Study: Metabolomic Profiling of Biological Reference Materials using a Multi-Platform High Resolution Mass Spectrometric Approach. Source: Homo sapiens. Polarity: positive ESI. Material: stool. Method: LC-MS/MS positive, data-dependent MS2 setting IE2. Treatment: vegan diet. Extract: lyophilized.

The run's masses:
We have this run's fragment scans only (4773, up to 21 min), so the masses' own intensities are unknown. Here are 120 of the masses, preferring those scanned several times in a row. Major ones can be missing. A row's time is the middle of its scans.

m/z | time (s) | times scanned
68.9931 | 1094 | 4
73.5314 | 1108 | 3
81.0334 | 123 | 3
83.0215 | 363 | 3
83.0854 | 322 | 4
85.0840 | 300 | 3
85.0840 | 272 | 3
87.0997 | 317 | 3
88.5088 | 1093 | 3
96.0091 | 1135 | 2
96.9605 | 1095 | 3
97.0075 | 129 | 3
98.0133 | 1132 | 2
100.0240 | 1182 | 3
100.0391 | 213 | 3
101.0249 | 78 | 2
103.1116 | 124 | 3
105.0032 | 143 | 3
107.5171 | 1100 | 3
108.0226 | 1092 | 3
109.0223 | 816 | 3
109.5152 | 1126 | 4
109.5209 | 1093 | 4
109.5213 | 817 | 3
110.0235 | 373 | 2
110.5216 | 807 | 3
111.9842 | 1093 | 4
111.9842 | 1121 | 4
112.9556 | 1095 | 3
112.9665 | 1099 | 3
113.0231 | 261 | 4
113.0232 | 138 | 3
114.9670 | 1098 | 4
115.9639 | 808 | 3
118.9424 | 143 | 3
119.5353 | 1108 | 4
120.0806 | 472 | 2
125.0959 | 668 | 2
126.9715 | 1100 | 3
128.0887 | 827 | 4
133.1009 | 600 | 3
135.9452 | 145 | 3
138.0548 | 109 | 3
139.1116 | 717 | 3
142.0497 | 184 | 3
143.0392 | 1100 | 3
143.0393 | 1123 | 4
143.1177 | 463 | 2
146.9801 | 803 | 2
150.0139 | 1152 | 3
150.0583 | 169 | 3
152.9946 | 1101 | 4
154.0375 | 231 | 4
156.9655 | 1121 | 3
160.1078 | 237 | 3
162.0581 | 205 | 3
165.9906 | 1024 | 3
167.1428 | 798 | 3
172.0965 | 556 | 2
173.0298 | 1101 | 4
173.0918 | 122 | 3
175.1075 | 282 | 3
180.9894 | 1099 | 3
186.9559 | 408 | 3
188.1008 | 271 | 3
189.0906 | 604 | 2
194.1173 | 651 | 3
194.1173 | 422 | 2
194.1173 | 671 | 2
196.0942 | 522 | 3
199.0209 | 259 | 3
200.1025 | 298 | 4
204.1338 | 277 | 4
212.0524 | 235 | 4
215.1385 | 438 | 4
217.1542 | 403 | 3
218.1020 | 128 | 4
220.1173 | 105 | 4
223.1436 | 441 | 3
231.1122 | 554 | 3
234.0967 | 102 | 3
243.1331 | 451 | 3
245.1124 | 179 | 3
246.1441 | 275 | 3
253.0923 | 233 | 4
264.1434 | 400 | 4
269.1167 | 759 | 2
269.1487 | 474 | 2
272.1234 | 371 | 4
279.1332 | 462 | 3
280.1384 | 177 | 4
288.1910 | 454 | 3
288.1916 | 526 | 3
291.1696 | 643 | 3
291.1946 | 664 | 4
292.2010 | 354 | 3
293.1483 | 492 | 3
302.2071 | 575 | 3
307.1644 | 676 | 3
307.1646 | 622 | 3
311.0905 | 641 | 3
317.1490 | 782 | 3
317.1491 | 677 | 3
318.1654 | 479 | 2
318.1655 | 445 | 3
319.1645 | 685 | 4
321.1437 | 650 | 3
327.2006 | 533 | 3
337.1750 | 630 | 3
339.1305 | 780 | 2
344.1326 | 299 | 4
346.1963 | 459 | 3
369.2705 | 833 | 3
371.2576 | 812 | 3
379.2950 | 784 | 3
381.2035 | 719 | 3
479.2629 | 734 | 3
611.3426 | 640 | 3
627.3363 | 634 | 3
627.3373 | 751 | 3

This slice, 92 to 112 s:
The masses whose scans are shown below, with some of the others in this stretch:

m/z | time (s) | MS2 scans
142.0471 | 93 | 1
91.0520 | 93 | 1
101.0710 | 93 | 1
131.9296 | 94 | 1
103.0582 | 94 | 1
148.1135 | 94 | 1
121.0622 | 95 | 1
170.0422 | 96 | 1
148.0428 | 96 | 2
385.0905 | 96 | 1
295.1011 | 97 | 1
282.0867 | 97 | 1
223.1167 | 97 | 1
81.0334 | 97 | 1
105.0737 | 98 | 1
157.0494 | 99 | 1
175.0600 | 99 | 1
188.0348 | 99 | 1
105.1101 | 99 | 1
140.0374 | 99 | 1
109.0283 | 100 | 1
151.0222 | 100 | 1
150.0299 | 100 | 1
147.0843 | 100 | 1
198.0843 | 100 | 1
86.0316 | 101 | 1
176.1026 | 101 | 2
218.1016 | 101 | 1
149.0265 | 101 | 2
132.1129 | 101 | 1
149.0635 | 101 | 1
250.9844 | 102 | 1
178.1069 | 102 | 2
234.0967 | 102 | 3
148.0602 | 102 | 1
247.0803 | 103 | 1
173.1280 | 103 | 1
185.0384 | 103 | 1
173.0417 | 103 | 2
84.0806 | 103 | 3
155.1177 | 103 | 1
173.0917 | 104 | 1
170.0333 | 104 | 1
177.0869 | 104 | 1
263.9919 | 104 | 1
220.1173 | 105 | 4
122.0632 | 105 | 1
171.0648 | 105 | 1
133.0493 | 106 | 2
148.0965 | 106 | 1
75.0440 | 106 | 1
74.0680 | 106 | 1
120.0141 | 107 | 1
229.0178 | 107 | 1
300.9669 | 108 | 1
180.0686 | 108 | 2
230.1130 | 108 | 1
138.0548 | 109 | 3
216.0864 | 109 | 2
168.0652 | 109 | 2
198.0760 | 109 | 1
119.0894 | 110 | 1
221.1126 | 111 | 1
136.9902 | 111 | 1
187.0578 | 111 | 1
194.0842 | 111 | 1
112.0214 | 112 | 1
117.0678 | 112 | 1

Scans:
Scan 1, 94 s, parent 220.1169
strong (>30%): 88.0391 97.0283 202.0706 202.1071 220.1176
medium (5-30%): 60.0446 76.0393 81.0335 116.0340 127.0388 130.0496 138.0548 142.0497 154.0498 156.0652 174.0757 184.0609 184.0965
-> C9H18NO5+; most likely C9H17NO5 as [M+H]+. No structure assigned.
Peak formulas, by exact mass: 60.0446 = C2H6NO+; 76.0393 = C2H6NO2+; 81.0335 = C5H5O+; 88.0391 = C3H6NO2+; 97.0283 = C5H5O2+; 116.0340 = C4H6NO3+; 127.0388 = C6H7O3+; 130.0496 = C5H8NO3+ (loss of C4H10O2); 138.0548 = C7H8NO2+; 142.0497 = C6H8NO3+; 154.0498 = C7H8NO3+; 156.0652 = C7H10NO3+; 174.0757 = C7H12NO4+ (loss of C2H6O); 184.0965 = C9H14NO3+ (loss of 2 H2O); 202.1071 = C9H16NO4+ (loss of H2O); 220.1176 = precursor

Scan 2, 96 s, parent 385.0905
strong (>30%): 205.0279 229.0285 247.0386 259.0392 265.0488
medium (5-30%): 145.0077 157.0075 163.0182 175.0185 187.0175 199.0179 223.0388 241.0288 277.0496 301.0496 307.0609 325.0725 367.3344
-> Precursor loses C6H10O5 to 223.0388, C6H12O6 to 205.0279.

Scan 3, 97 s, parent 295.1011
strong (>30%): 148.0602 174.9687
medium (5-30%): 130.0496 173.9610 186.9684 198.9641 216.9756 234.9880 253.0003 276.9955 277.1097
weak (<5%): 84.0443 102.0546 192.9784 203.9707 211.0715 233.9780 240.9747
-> Small ions: 148.0602 C5H10NO4+, 130.0496 C5H8NO3+.

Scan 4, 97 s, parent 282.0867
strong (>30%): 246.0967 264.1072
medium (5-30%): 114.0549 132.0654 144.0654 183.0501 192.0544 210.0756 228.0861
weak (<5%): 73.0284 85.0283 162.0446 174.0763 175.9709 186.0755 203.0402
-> Small ions: 144.0654 C6H10NO3+, 132.0654 C5H10NO3+, 114.0549 C5H8NO2+.

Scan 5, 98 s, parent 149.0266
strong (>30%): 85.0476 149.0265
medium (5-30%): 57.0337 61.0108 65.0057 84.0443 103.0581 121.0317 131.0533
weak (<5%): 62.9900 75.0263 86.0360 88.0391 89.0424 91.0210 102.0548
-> The ion is C5H9O3S+. A better scan would help confirm this.

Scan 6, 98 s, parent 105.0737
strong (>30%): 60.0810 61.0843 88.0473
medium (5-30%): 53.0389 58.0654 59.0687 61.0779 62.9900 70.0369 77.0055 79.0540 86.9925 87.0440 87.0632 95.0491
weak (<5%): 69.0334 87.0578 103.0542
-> The ion is C4H10NO2+. What was isolated is the M+1 isotope of that ion.

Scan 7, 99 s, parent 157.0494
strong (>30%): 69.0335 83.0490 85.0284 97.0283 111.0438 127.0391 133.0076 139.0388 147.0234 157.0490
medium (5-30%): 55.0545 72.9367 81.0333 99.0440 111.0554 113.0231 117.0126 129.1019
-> Precursor loses H2O to 139.0388, CH2O to 127.0391, CH2O2 to 111.0438, C2H2O3 to 83.0490. Small ions: 139.0388 C7H7O3+, 127.0391 C6H7O3+, 113.0231 C5H5O3+, 111.0554 C5H7N2O+, 111.0438 C6H7O2+, 99.0440 C5H7O2+, 97.0283 C5H5O2+, 85.0284 C4H5O2+, 83.0490 C5H7O+, 81.0333 C5H5O+, 69.0335 C4H5O+, 55.0545 C4H7+.

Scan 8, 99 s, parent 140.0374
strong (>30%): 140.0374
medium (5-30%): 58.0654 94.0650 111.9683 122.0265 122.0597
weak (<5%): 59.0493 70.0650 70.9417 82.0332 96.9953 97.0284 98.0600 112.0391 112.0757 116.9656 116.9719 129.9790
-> C3H10NO3S+; most likely C3H9NO3S as [M+H]+. No structure assigned.

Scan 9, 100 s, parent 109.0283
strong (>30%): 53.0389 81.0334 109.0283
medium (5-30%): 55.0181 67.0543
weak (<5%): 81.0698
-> The ion is C6H5O2+.
Peak formulas, by exact mass: 53.0389 = C4H5+ (loss of C2O2); 55.0181 = C3H3O+ (loss of C3H2O); 81.0334 = C5H5O+ (loss of CO); 109.0283 = precursor

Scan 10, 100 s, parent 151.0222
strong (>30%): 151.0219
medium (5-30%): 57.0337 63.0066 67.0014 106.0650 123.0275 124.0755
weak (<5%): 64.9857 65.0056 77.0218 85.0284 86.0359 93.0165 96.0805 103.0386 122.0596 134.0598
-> Precursor loses CO to 123.0275. Small ions: 103.0386 C4H7O3+, 85.0284 C4H5O2+.

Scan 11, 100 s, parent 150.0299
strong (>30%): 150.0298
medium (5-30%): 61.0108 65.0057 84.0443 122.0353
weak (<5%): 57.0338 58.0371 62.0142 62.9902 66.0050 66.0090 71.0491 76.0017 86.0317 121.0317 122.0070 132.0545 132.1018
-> The ion is C5H9O3S+. What was isolated is the M+1 isotope of that ion.

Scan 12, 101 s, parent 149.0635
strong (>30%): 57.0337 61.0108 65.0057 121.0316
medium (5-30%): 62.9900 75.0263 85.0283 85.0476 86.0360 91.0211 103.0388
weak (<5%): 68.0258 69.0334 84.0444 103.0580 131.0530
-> Tentative composition C5H10NO4+. What was isolated is the M+1 isotope of that ion.

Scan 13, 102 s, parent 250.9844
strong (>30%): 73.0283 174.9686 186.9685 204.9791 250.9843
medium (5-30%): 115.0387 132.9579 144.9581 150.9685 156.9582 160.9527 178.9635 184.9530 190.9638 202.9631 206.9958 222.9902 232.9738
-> Likely iron adduct ion: FeC6H11O7+.

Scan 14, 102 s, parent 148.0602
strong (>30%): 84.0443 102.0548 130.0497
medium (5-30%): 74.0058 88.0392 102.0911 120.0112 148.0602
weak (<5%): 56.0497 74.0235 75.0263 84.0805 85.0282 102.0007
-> glutamic acid, C5H9NO4, [M+H]+, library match (level 2). SMILES NC(CCC(=O)O)C(=O)O.
Peak formulas, by exact mass: 56.0497 = C3H6N+ (loss of C2H4O4); 84.0443 = C4H6NO+ (loss of CH2O2 + H2O); 85.0282 = C4H5O2+ (loss of CH5NO2); 102.0548 = C4H8NO2+ (loss of CH2O2); 130.0497 = C5H8NO3+ (loss of H2O); 148.0602 = precursor

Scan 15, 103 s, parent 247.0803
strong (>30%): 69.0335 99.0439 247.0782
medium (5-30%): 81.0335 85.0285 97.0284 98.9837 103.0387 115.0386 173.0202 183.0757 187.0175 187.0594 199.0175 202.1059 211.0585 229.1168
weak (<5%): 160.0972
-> Formula candidates: C10H15O7+, score 0.94. Top candidate: [M+H]+ of C10H14O7. If C10H15O7+: peaks explained: 187.0594 C8H11O5+, 115.0386 C5H7O3+, 103.0387 C4H7O3+, 99.0439 C5H7O2+, 97.0284 C5H5O2+, 85.0285 C4H5O2+, 81.0335 C5H5O+, 69.0335 C4H5O+. Precursor loses C2H4O2 to 187.0594, C5H8O4 to 115.0386.

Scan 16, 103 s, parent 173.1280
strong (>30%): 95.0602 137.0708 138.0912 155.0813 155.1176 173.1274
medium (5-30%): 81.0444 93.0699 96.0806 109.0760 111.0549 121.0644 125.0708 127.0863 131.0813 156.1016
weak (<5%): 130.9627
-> Tentative composition C8H17N2O2+.
Peak formulas, by exact mass: 81.0444 = C4H5N2+; 93.0699 = C7H9+; 95.0602 = C5H7N2+; 96.0806 = C6H10N+ (loss of C2H7NO2); 109.0760 = C6H9N2+; 111.0549 = C5H7N2O+; 125.0708 = C6H9N2O+; 127.0863 = C6H11N2O+ (loss of C2H6O); 131.0813 = C5H11N2O2+ (loss of C3H6); 138.0912 = C8H12NO+ (loss of H2O + NH3); 155.1176 = C8H15N2O+ (loss of H2O); 156.1016 = C8H14NO2+ (loss of NH3); 173.1274 = precursor

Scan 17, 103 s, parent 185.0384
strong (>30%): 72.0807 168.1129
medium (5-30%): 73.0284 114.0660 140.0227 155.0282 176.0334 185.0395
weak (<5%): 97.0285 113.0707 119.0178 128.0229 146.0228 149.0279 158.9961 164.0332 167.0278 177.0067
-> Small ions: 73.0284 C3H5O2+.

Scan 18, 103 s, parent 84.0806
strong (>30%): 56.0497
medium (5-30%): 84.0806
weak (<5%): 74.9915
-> The ion is C5H10N+. A better scan would help confirm this.
Peak formulas, by exact mass: 56.0497 = C3H6N+ (loss of C2H4); 84.0806 = precursor

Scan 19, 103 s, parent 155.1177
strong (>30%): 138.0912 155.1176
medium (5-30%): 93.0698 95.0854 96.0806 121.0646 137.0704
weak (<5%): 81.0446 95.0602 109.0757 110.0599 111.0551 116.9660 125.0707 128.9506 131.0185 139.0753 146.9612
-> C8H15N2O+; most likely C8H14N2O as [M+H]+. No structure assigned.
Peak formulas, by exact mass: 81.0446 = C4H5N2+ (loss of C4H10O); 93.0698 = C7H9+ (loss of CH6N2O); 95.0602 = C5H7N2+ (loss of C3H8O); 95.0854 = C7H11+ (loss of CH4N2O); 96.0806 = C6H10N+ (loss of C2H5NO); 109.0757 = C6H9N2+ (loss of C2H6O); 110.0599 = C6H8NO+ (loss of C2H7N); 111.0551 = C5H7N2O+ (loss of C3H8); 125.0707 = C6H9N2O+ (loss of C2H6); 138.0912 = C8H12NO+ (loss of NH3); 155.1176 = precursor

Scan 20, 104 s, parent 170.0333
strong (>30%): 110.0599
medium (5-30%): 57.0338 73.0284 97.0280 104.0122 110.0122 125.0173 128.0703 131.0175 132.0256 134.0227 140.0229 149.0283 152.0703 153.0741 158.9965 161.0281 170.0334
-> Precursor loses CH2O to 140.0229. Small ions: 97.0280 C5H5O2+.

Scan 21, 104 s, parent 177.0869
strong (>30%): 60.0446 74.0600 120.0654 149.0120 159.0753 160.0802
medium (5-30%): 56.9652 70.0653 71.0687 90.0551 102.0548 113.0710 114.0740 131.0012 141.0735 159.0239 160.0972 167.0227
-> C6H13N2O4+; most likely C6H12N2O4 as [M+H]+. No structure assigned.
Ranked candidates for C6H12N2O4 [M+H]+: 0.38 Glycyl-dl-threonine, CC(O)C(NC(=O)CN)C(=O)O; 0.62 something else
Peak formulas, by exact mass: 60.0446 = C2H6NO+; 70.0653 = C4H8N+; 74.0600 = C3H8NO+; 90.0551 = C3H8NO2+ (loss of C3H5NO2); 102.0548 = C4H8NO2+ (loss of C2H5NO2); 113.0710 = C5H9N2O+ (loss of CH2O2 + H2O); 120.0654 = C4H10NO3+ (loss of C2H3NO); 159.0753 = C6H11N2O3+ (loss of H2O)

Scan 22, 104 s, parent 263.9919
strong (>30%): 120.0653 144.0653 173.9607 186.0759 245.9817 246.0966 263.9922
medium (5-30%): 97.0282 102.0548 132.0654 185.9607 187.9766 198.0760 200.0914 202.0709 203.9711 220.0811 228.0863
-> Reads as inorganic or metal-containing ion. A better scan would help confirm this.

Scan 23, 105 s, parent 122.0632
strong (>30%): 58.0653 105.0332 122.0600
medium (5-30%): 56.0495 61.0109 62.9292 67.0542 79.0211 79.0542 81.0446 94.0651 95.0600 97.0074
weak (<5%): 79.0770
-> C4H12NOS+; most likely C4H11NOS as [M+H]+. No structure assigned. The call may need more than this one scan.
Peak formulas, by exact mass: 56.0495 = C3H6N+; 58.0653 = C3H8N+ (loss of CH4OS); 61.0109 = C2H5S+ (loss of C2H7NO); 79.0211 = C2H7OS+ (loss of C2H5N)

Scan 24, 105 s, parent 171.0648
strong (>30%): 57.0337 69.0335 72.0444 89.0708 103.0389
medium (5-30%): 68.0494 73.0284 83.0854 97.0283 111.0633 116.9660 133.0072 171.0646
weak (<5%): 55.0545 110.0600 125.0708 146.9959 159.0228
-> C8H11O4+; most likely C8H10O4 as [M+H]+. No structure assigned.
Ranked candidates for C8H10O4 [M+H]+: 0.13 [2-(furan-2-yl)-1,3-dioxolan-4-yl]methanol, OCC1COC(c2ccco2)O1; 0.05 2-(furan-2-yl)-1,3-dioxan-5-ol, OC1COC(c2ccco2)OC1; 0.05 (5-oxo-2H-pyran-2-yl) propanoate, CCC(=O)OC1C=CC(=O)CO1; 0.77 something else
Peak formulas, by exact mass: 55.0545 = C4H7+; 57.0337 = C3H5O+; 69.0335 = C4H5O+; 73.0284 = C3H5O2+ (loss of C5H6O2); 83.0854 = C6H11+ (loss of C2O4); 97.0283 = C5H5O2+ (loss of C3H6O2); 103.0389 = C4H7O3+ (loss of C4H4O); 171.0646 = precursor

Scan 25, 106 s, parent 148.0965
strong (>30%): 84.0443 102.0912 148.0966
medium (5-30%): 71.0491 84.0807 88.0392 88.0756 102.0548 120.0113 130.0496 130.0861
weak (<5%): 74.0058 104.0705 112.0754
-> The ion is C6H14NO3+.
Peak formulas, by exact mass: 71.0491 = C4H7O+ (loss of C2H7NO2); 84.0443 = C4H6NO+; 84.0807 = C5H10N+ (loss of CH2O2 + H2O); 88.0392 = C3H6NO2+ (loss of C3H8O); 88.0756 = C4H10NO+ (loss of C2H4O2); 102.0548 = C4H8NO2+ (loss of C2H6O); 102.0912 = C5H12NO+ (loss of CH2O2); 130.0861 = C6H12NO2+ (loss of H2O); 148.0966 = precursor

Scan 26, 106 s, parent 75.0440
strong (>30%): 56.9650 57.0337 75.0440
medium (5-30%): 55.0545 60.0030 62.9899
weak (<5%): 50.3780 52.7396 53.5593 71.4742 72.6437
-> C3H7O2+; most likely C3H6O2 as [M+H]+. No structure assigned.
Ranked candidates: 0.20 propionate, CCC(=O)O as [M+H]+; 0.13 Reuterin, O=CCCO as [M+H]+; 0.11 Hydroxyacetone, CC(=O)CO as [M+H]+; 0.05 Glycerol, OCC(O)CO as [M+H-H2O]+; 0.51 something else
Peak formulas, by exact mass: 57.0337 = C3H5O+ (loss of H2O); 75.0440 = precursor

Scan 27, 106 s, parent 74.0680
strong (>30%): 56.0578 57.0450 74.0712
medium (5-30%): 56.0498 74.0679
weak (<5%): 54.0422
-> The ion is C4H9O+. What was isolated is the M+1 isotope of that ion.

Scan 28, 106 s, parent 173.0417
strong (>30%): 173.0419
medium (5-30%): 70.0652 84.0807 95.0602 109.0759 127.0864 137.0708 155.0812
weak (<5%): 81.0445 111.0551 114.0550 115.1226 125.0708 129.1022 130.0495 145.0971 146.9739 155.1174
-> Small ions: 81.0445 C4H5N2+.

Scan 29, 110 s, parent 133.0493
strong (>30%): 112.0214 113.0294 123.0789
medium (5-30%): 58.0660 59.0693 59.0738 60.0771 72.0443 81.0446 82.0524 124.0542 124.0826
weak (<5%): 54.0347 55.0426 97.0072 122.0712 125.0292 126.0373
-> Tentative composition C5H9O4+.

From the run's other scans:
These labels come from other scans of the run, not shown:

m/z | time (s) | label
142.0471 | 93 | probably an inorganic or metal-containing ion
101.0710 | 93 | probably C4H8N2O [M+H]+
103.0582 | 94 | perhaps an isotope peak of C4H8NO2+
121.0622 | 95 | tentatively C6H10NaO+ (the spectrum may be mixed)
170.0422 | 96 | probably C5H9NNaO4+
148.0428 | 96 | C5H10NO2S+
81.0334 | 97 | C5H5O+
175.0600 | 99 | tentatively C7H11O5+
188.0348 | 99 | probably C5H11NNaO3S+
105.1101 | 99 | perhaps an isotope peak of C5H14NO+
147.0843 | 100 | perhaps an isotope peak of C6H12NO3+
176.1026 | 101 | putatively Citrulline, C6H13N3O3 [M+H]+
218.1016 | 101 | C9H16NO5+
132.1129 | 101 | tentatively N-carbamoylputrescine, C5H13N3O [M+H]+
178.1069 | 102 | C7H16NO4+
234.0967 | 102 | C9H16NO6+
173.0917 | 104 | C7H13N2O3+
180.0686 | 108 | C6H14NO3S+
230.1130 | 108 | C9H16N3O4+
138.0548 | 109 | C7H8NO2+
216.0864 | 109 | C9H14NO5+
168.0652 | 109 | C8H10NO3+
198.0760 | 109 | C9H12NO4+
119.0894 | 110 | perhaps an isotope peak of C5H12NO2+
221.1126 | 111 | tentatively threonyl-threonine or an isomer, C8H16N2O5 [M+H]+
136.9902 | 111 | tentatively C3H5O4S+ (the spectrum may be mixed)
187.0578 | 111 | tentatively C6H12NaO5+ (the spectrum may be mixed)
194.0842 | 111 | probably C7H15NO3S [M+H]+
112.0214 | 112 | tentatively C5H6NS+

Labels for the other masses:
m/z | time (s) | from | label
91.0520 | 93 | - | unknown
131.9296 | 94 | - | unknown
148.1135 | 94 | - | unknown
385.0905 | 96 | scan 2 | unknown
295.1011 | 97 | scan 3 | unknown
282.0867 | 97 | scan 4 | unknown
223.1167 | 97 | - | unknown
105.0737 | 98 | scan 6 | perhaps an isotope peak of C4H10NO2+
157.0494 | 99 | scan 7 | unknown
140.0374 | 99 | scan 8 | probably C3H9NO3S [M+H]+
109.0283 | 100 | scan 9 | C6H5O2+
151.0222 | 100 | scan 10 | unknown
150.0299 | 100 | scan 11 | perhaps an isotope peak of C5H9O3S+
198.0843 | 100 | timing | probably [M+Na]+ of the molecule that gives 176.1026 (putatively Citrulline)
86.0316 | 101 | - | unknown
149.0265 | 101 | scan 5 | probably C5H9O3S+
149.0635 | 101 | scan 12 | perhaps an isotope peak of C5H10NO4+
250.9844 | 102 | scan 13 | probably an iron adduct ion
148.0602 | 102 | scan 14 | putatively glutamic acid, C5H9NO4 [M+H]+
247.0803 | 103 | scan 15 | unknown
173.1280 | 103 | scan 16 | tentatively C8H17N2O2+
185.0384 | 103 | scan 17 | unknown
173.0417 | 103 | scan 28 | unknown
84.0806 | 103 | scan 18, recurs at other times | probably C5H10N+ (perhaps background, or a peak's tail)
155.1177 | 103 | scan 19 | probably C8H14N2O [M+H]+
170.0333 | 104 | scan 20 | unknown
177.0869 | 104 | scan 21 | probably C6H12N2O4 [M+H]+
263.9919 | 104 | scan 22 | probably an inorganic or metal-containing ion
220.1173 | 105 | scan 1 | probably C9H17NO5 [M+H]+
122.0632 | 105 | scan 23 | probably C4H11NOS [M+H]+
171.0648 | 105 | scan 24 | probably C8H10O4 [M+H]+
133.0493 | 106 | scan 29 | tentatively C5H9O4+
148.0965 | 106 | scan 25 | C6H14NO3+
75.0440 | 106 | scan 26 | probably C3H6O2 [M+H]+
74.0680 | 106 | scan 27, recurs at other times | perhaps an isotope peak of C4H9O+ (perhaps background, or a peak's tail)
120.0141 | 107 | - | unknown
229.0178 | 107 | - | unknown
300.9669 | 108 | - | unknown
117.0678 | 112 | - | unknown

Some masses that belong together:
- At 101 s, 2 masses probably come from one molecule, putatively Citrulline (C6H13N3O3): 176.1026 [M+H]+ and 198.0843 [M+Na]+.